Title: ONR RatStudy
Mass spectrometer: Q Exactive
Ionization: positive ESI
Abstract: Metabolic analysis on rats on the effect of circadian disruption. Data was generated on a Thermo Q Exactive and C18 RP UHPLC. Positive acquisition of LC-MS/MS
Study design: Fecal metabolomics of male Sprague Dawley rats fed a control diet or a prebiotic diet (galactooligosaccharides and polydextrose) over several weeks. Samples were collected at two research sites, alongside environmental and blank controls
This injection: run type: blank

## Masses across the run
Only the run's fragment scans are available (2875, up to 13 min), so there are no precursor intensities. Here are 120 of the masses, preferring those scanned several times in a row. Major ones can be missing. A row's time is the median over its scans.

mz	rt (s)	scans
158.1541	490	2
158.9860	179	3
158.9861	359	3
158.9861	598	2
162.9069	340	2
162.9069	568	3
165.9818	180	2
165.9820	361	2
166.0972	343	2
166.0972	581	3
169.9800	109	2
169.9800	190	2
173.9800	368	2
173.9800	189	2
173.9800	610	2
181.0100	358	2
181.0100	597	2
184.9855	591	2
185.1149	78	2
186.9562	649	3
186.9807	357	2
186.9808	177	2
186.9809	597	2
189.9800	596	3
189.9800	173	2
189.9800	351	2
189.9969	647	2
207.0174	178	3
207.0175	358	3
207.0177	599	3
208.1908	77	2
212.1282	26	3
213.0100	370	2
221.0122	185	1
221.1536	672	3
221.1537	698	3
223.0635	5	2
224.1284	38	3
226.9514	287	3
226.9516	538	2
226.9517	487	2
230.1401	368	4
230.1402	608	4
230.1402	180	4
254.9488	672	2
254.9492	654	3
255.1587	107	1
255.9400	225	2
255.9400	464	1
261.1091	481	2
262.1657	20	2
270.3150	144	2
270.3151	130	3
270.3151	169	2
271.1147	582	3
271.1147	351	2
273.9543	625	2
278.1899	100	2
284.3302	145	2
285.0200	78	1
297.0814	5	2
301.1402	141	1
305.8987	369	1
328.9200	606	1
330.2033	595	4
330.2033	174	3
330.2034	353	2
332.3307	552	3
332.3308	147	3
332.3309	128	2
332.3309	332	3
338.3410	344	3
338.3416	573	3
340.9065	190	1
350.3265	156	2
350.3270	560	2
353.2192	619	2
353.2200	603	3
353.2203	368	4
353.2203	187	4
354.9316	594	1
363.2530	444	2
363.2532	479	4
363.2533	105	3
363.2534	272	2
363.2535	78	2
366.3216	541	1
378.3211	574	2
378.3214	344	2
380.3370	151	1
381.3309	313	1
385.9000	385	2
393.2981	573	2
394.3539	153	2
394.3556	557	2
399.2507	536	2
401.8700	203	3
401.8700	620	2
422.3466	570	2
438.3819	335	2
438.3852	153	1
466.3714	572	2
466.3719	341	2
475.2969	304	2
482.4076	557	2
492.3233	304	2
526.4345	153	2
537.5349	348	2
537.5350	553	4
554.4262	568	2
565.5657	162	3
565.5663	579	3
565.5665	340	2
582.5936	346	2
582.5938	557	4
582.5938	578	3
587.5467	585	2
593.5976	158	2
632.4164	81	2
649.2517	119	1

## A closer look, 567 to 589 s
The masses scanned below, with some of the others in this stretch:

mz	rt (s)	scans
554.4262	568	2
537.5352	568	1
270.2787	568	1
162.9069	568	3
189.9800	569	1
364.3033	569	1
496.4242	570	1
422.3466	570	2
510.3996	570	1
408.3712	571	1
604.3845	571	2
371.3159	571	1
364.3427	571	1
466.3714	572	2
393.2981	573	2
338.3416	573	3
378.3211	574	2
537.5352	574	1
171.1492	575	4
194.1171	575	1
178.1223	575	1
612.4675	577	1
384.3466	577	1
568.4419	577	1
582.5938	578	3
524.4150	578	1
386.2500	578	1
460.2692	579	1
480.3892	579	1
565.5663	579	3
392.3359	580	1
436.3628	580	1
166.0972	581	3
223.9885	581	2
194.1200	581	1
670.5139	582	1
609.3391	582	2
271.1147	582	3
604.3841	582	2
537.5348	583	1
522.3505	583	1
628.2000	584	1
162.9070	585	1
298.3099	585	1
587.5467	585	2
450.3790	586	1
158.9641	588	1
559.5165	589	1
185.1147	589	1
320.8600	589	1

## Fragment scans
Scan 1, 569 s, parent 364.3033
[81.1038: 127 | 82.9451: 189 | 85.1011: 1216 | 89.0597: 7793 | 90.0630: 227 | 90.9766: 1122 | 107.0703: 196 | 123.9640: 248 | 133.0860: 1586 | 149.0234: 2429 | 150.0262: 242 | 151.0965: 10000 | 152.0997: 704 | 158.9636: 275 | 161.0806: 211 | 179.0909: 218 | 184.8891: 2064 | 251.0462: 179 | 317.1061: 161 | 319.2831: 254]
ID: Likely formula C19H38O5 ([M+NH4]+, ion C19H42NO5+).
Candidates for C19H38O5 [M+NH4]+, with the chance of each:
  2-[2-(2-dodecoxyethoxy)ethoxy]ethyl formate, CCCCCCCCCCCCOCCOCCOCCOC=O: 0.52
  not listed: 0.48
Peak assignments:
  151.0965: C6H15O4+
  85.1011: C6H13+

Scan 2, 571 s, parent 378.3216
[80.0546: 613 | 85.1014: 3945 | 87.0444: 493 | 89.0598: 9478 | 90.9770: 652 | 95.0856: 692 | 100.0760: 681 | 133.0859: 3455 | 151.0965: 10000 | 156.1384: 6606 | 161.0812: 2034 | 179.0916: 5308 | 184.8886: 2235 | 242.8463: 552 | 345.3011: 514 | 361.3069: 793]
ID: Ion formula C20H44NO5+; adduct and structure open.
Peak assignments:
  179.0916: C7H15O5+
  161.0812: C7H13O4+
  156.1384: C9H18NO+
  151.0965: C6H15O4+
  95.0856: C7H11+
  87.0444: C4H7O2+
  85.1014: C6H13+

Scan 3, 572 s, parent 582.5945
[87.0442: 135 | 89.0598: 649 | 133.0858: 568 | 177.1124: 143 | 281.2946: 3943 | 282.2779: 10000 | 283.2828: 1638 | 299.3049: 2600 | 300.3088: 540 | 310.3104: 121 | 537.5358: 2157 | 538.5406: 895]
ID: [M+NH4]+ of C36H72N2O2; probably N-[2-(hexadecanoylamino)ethyl]octadecanamide, CCCCCCCCCCCCCCCCCC(=O)NCCNC(=O)CCCCCCCCCCCCCCC or a near isomer.
Peak assignments:
  537.5358: C34H69N2O2+
  299.3049: C18H39N2O+
  282.2779: C18H36NO+
  281.2946: C18H37N2+

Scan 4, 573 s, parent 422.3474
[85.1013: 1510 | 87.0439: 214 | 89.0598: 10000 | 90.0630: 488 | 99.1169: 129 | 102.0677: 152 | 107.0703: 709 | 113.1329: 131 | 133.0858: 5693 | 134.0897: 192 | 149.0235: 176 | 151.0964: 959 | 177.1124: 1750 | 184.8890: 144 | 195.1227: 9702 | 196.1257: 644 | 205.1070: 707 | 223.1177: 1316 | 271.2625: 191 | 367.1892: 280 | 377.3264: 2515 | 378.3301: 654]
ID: Likely formula C22H44O6 ([M+NH4]+, ion C22H48NO6+). Likely class: Carboxylic acids and derivatives.
Candidates for C22H44O6 [M+NH4]+, with the chance of each:
  CCCCCCCCCCCCCOCCOCCOCCOCCOC=O (in silico): 0.12
  not listed: 0.88
Peak assignments:
  377.3264: C21H45O5+
  223.1177: C9H19O6+
  205.1070: C9H17O5+
  195.1227: C8H19O5+
  151.0964: C6H15O4+
  107.0703: C4H11O3+
  85.1013: C6H13+

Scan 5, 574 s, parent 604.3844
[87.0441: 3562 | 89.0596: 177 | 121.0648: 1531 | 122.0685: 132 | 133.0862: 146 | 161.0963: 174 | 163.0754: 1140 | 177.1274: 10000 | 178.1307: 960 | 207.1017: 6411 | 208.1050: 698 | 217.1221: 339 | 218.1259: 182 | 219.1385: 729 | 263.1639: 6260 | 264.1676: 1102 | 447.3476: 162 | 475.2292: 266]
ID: Cc1cc(CCC(=O)OCCOCCOCCOC(=O)CCc2cc(C)c(O)c(C(C)(C)C)c2)cc(C(C)(C)C)c1O or a close isomer (C34H50O8, [M+NH4]+). Likely class: Benzene and substituted derivatives.
Candidates for C34H50O8 [M+NH4]+, with the chance of each:
  Cc1cc(CCC(=O)OCCOCCOCCOC(=O)CCc2cc(C)c(O)c(C(C)(C)C)c2)cc(C(C)(C)C)c1O: 0.43
  not listed: 0.57
Peak assignments:
  263.1639: C16H23O3+
  219.1385: C14H19O2+
  207.1017: C12H15O3+
  177.1274: C12H17O+
  163.0754: C10H11O2+
  121.0648: C8H9O+
  87.0441: C4H7O2+

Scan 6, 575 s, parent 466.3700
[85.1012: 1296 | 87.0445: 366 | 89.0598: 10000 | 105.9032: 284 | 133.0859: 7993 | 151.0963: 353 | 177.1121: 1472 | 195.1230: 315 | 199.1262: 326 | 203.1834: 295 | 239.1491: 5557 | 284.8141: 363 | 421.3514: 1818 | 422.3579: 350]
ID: Likely formula C24H48O7 ([M+NH4]+, ion C24H52NO7+). Likely class: Carboxylic acids and derivatives.
Peak assignments:
  421.3514: C23H49O6+
  239.1491: C10H23O6+
  85.1012: C6H13+

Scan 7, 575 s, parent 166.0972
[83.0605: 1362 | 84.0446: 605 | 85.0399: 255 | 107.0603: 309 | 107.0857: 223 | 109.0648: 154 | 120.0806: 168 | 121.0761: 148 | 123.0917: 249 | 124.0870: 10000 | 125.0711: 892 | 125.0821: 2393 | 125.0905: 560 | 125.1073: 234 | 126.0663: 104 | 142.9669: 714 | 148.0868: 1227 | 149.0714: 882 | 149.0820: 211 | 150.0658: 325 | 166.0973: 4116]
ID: Likely formula C8H11N3O ([M+H]+, ion C8H12N3O+).
Candidates for C8H11N3O [M+H]+, with the chance of each:
  N-(2,5-dimethylpyrimidin-4-yl)acetamide, CC(=O)Nc1nc(C)ncc1C (in silico): 0.09
  CC(=O)Nc1cnc(C)nc1C (in silico): 0.04
  CC(=O)Nc1nc(C)cnc1C (in silico): 0.04
  not listed: 0.83
Peak assignments:
  166.0973: C8H12N3O+ (precursor)
  149.0714: C8H9N2O+
  148.0868: C8H10N3+
  125.0711: C6H9N2O+
  124.0870: C6H10N3+
  84.0446: C4H6NO+
  83.0605: C4H7N2+

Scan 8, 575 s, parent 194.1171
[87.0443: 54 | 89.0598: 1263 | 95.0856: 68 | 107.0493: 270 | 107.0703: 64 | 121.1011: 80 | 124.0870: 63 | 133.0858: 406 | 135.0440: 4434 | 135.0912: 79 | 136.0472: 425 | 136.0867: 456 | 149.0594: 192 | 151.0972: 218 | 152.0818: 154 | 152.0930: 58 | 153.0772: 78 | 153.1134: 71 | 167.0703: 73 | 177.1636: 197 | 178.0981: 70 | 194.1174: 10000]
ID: Ion formula C11H16NO2+; adduct and structure open.
Candidates for C11H16NO2 [M]+, with the chance of each:
  (4-carboxyphenyl)methyl-trimethylazanium, C[N+](C)(C)Cc1ccc(C(=O)O)cc1: 0.23
  not listed: 0.77
Peak assignments:
  194.1174: C11H16NO2+ (precursor)
  149.0594: C9H9O2+
  135.0440: C8H7O2+
  107.0493: C7H7O+

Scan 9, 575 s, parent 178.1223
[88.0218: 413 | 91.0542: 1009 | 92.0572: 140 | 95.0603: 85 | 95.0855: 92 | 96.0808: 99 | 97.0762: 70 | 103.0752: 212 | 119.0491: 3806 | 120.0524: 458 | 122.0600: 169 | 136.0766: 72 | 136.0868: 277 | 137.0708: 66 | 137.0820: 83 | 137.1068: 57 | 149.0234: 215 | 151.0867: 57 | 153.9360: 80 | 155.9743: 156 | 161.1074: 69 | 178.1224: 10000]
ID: Ion formula C11H16NO+; adduct and structure open.
Peak assignments:
  178.1224: C11H16NO+ (precursor)
  122.0600: C7H8NO+
  119.0491: C8H7O+
  91.0542: C7H7+

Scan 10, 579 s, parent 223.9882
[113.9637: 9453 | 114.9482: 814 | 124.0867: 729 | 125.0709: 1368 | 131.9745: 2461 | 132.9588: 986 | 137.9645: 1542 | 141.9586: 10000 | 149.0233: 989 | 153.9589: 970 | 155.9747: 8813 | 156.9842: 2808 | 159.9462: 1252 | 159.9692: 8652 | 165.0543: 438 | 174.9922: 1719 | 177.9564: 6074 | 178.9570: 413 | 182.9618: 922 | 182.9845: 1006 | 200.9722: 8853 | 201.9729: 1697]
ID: Reads as inorganic or metal-containing ion.

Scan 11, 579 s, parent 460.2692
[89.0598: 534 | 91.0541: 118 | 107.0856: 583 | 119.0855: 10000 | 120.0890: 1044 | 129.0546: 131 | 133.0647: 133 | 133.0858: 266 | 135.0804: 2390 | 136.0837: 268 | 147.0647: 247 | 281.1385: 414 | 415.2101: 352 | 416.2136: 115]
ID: Small ions: 119.0855 C9H11+, 107.0856 C8H11+, 89.0598 C4H9O2+. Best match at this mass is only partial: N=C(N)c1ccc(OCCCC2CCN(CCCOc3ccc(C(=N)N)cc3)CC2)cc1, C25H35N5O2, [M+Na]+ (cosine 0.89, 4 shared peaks).

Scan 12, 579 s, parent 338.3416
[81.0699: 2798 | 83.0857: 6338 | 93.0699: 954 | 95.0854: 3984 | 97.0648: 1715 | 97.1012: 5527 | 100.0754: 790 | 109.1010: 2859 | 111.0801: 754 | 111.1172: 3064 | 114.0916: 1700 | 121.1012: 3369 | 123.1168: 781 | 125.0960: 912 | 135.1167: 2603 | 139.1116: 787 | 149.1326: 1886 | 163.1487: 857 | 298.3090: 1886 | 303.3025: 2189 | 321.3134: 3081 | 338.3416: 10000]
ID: Ion formula C22H44NO+; adduct and structure open. Likely class: Fatty Acyls.
Peak assignments:
  338.3416: C22H44NO+ (precursor)
  321.3134: C22H41O+
  303.3025: C22H39+
  298.3090: C19H40NO+
  163.1487: C12H19+
  149.1326: C11H17+
  139.1116: C9H15O+
  135.1167: C10H15+
  125.0960: C8H13O+
  123.1168: C9H15+
  121.1012: C9H13+
  114.0916: C6H12NO+
  111.1172: C8H15+
  111.0801: C7H11O+
  109.1010: C8H13+
  100.0754: C5H10NO+
  97.1012: C7H13+
  97.0648: C6H9O+
  95.0854: C7H11+
  93.0699: C7H9+
  83.0857: C6H11+
  81.0699: C6H9+

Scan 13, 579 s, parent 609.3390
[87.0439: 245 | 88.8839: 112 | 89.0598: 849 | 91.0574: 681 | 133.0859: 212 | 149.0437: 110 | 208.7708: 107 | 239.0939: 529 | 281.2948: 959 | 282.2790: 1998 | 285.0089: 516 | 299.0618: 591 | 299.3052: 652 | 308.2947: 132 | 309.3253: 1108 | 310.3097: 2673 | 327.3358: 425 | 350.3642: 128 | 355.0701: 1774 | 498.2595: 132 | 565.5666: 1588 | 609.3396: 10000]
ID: Ion formula C34H50NaO8+; adduct and structure open. Another ion of the same compound would help confirm this.

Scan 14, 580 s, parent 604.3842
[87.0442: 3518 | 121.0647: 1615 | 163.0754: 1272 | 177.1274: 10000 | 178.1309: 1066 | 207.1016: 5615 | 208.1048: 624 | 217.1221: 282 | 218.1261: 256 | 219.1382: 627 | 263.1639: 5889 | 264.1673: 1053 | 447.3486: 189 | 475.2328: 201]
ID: Cc1cc(CCC(=O)OCCOCCOCCOC(=O)CCc2cc(C)c(O)c(C(C)(C)C)c2)cc(C(C)(C)C)c1O or a close isomer (C34H50O8, [M+NH4]+). Likely class: Benzene and substituted derivatives.
Candidates for C34H50O8 [M+NH4]+, with the chance of each:
  Cc1cc(CCC(=O)OCCOCCOCCOC(=O)CCc2cc(C)c(O)c(C(C)(C)C)c2)cc(C(C)(C)C)c1O: 0.43
  not listed: 0.57
Peak assignments:
  263.1639: C16H23O3+
  219.1382: C14H19O2+
  207.1016: C12H15O3+
  177.1274: C12H17O+
  163.0754: C10H11O2+
  121.0647: C8H9O+
  87.0442: C4H7O2+

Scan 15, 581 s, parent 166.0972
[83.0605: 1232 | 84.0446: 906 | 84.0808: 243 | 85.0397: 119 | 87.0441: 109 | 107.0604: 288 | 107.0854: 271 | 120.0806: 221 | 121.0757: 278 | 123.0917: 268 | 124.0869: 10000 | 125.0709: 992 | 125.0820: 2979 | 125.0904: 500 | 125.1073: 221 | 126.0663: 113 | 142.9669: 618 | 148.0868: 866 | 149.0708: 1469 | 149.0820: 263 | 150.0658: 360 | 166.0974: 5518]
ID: Likely formula C8H11N3O ([M+H]+, ion C8H12N3O+).
Candidates for C8H11N3O [M+H]+, with the chance of each:
  N-(2,5-dimethylpyrimidin-4-yl)acetamide, CC(=O)Nc1nc(C)ncc1C (in silico): 0.09
  CC(=O)Nc1cnc(C)nc1C (in silico): 0.04
  CC(=O)Nc1nc(C)cnc1C (in silico): 0.04
  not listed: 0.83
Peak assignments:
  166.0974: C8H12N3O+ (precursor)
  149.0708: C8H9N2O+
  148.0868: C8H10N3+
  125.0709: C6H9N2O+
  124.0869: C6H10N3+
  84.0446: C4H6NO+
  83.0605: C4H7N2+

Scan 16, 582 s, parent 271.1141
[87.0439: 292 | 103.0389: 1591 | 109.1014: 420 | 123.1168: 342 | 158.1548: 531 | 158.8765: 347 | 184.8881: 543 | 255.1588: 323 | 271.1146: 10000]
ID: Small ions: 109.1014 C8H13+, 103.0389 C4H7O3+, 87.0439 C4H7O2+.

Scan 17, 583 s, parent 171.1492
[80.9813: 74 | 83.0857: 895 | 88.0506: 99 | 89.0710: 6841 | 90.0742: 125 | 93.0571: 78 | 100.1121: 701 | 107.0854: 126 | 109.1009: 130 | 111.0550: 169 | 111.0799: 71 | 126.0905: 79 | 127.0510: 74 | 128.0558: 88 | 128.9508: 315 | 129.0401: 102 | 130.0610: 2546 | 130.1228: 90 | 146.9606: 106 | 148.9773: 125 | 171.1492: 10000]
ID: Likely formula C9H18N2O ([M+H]+, ion C9H19N2O+).
Candidates for C9H18N2O [M+H]+, with the chance of each:
  2-amino-N-cyclohexylpropanamide, CC(N)C(=O)NC1CCCCC1: 0.14
  1-Cyclohexyl-3-ethylurea, CCNC(=O)NC1CCCCC1: 0.12
  not listed: 0.74
Peak assignments:
  171.1492: C9H19N2O+ (precursor)
  100.1121: C6H14N+
  89.0710: C3H9N2O+
  83.0857: C6H11+

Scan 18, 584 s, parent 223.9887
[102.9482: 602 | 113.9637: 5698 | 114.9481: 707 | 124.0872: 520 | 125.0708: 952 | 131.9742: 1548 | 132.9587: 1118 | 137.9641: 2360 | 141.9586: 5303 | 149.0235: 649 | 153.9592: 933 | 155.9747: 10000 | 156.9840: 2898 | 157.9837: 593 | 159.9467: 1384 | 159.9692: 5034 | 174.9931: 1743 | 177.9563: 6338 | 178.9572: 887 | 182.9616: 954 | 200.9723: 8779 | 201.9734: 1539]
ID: Reads as inorganic or metal-containing ion.

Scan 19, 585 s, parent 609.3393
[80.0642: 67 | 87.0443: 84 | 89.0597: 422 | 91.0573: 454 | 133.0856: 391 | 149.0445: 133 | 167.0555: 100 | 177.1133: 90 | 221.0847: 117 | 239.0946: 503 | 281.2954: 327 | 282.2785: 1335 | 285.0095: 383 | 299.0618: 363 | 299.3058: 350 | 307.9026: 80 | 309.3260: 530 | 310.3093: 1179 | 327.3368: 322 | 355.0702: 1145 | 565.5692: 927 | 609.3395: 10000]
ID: Ion formula C34H50NaO8+; adduct and structure open. Another ion of the same compound would help confirm this.

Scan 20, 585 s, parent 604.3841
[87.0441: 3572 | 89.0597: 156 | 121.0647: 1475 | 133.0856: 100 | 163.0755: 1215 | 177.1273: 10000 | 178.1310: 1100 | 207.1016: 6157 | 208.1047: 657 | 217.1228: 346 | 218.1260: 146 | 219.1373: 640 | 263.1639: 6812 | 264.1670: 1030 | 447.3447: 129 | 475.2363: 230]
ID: Cc1cc(CCC(=O)OCCOCCOCCOC(=O)CCc2cc(C)c(O)c(C(C)(C)C)c2)cc(C(C)(C)C)c1O or a close isomer (C34H50O8, [M+NH4]+). Likely class: Benzene and substituted derivatives.
Candidates for C34H50O8 [M+NH4]+, with the chance of each:
  Cc1cc(CCC(=O)OCCOCCOCCOC(=O)CCc2cc(C)c(O)c(C(C)(C)C)c2)cc(C(C)(C)C)c1O: 0.43
  not listed: 0.57
Peak assignments:
  263.1639: C16H23O3+
  219.1373: C14H19O2+
  207.1016: C12H15O3+
  177.1273: C12H17O+
  163.0755: C10H11O2+
  121.0647: C8H9O+
  87.0441: C4H7O2+

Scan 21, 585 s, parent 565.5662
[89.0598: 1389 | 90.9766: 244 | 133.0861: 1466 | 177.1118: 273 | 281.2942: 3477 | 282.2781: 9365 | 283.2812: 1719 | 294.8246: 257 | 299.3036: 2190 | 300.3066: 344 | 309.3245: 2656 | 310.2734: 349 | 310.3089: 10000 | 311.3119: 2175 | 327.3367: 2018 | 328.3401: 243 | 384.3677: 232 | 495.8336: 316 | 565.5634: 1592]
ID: This mass peaks at the same time as that of scan 3, and the two masses fit one molecule, C36H72N2O2, as [M+NH4]+ there and [M+H]+ here. [M+H]+ of C36H72N2O2; a weak lead is N-[2-(hexadecanoylamino)ethyl]octadecanamide, CCCCCCCCCCCCCCCCCC(=O)NCCNC(=O)CCCCCCCCCCCCCCC or something close to it. Likely class: Fatty Acyls.
Candidates for C36H72N2O2 [M+H]+, with the chance of each:
  N-[2-(hexadecanoylamino)ethyl]octadecanamide, CCCCCCCCCCCCCCCCCC(=O)NCCNC(=O)CCCCCCCCCCCCCCC: 0.43
  not listed: 0.57
Peak assignments:
  565.5634: C36H73N2O2+ (precursor)
  327.3367: C20H43N2O+
  310.3089: C20H40NO+
  309.3245: C20H41N2+
  299.3036: C18H39N2O+
  282.2781: C18H36NO+
  281.2942: C18H37N2+

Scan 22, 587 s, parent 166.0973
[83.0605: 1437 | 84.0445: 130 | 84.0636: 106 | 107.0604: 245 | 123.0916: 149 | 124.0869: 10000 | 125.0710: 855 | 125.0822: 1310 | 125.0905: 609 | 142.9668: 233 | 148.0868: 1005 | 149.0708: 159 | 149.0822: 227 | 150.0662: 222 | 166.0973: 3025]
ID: Ion formula C8H12N3O+; adduct and structure open.
Peak assignments:
  166.0973: C8H12N3O+ (precursor)
  148.0868: C8H10N3+
  125.0710: C6H9N2O+
  124.0869: C6H10N3+
  83.0605: C4H7N2+

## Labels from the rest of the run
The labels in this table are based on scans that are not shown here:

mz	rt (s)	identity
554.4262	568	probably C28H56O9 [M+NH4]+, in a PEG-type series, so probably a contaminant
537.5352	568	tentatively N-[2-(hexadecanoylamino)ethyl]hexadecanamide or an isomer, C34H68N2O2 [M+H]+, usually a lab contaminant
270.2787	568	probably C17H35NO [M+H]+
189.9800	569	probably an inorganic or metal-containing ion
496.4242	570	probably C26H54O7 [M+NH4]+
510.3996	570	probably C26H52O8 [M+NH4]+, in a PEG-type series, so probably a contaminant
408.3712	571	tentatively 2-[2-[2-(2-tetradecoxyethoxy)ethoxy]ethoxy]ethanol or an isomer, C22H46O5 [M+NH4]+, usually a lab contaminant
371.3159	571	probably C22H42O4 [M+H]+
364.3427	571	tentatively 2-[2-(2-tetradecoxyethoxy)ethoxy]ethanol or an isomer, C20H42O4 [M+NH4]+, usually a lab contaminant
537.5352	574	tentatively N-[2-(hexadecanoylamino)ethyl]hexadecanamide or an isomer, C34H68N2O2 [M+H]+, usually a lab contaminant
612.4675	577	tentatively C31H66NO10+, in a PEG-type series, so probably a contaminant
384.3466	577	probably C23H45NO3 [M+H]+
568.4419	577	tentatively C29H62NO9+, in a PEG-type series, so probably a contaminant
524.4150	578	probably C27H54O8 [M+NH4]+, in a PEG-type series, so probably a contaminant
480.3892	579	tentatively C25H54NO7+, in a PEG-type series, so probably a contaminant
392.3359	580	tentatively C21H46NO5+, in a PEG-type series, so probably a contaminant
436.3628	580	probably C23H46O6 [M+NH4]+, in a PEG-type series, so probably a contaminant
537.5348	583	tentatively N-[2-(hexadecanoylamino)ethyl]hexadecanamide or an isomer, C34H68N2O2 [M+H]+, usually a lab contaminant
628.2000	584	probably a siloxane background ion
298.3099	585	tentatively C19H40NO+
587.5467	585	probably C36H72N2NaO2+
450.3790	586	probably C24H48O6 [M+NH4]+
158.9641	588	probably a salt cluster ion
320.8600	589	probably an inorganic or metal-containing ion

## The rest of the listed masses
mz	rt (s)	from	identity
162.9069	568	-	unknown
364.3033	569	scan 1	probably C19H38O5 [M+NH4]+
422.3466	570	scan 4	probably C22H44O6 [M+NH4]+, in a PEG-type series, so probably a contaminant
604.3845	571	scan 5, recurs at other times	Cc1cc(CCC(=O)OCCOCCOCCOC(=O)CCc2cc(C)c(O)c(C(C)(C)C)c2)cc(C(C)(C)C)c1O or an isomer, C34H50O8 [M+NH4]+, usually a lab contaminant (perhaps background, or a peak's tail)
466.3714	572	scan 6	probably C24H48O7 [M+NH4]+, in a PEG-type series, so probably a contaminant
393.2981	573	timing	probably [M+Na]+ of the molecule that gives 371.3159 (C22H42O4)
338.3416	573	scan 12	C22H44NO+
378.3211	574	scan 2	C20H44NO5+, in a PEG-type series, so probably a contaminant
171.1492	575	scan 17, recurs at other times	probably C9H18N2O [M+H]+ (perhaps background, or a peak's tail)
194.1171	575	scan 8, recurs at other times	C11H16NO2+ (perhaps background, or a peak's tail)
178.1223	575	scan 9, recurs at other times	C11H16NO+ (perhaps background, or a peak's tail)
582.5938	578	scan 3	likely N-[2-(hexadecanoylamino)ethyl]octadecanamide or an isomer, C36H72N2O2 [M+NH4]+, usually a lab contaminant
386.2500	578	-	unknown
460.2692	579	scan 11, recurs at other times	unknown (perhaps background, or a peak's tail)
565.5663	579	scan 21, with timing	probably [M+H]+ of the molecule that gives 582.5938 (likely N-[2-(hexadecanoylamino)ethyl]octadecanamide or an isomer), usually a lab contaminant
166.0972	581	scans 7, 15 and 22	probably C8H11N3O [M+H]+
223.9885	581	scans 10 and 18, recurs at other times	probably an inorganic or metal-containing ion (perhaps background, or a peak's tail)
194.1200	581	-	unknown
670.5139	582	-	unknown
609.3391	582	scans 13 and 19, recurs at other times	probably C34H50NaO8+ (perhaps background, or a peak's tail)
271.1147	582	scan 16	unknown
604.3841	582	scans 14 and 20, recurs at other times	Cc1cc(CCC(=O)OCCOCCOCCOC(=O)CCc2cc(C)c(O)c(C(C)(C)C)c2)cc(C(C)(C)C)c1O or an isomer, C34H50O8 [M+NH4]+, usually a lab contaminant (perhaps background, or a peak's tail)
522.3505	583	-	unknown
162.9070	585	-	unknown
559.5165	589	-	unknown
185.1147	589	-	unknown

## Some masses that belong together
- At 571 s, 2 masses probably come from one molecule, C22H42O4: 371.3159 [M+H]+ and 393.2981 [M+Na]+.
- At 578 s, 2 masses probably come from one molecule, likely N-[2-(hexadecanoylamino)ethyl]octadecanamide or an isomer (C36H72N2O2), usually a lab contaminant: 582.5938 [M+NH4]+ and 565.5663 [M+H]+.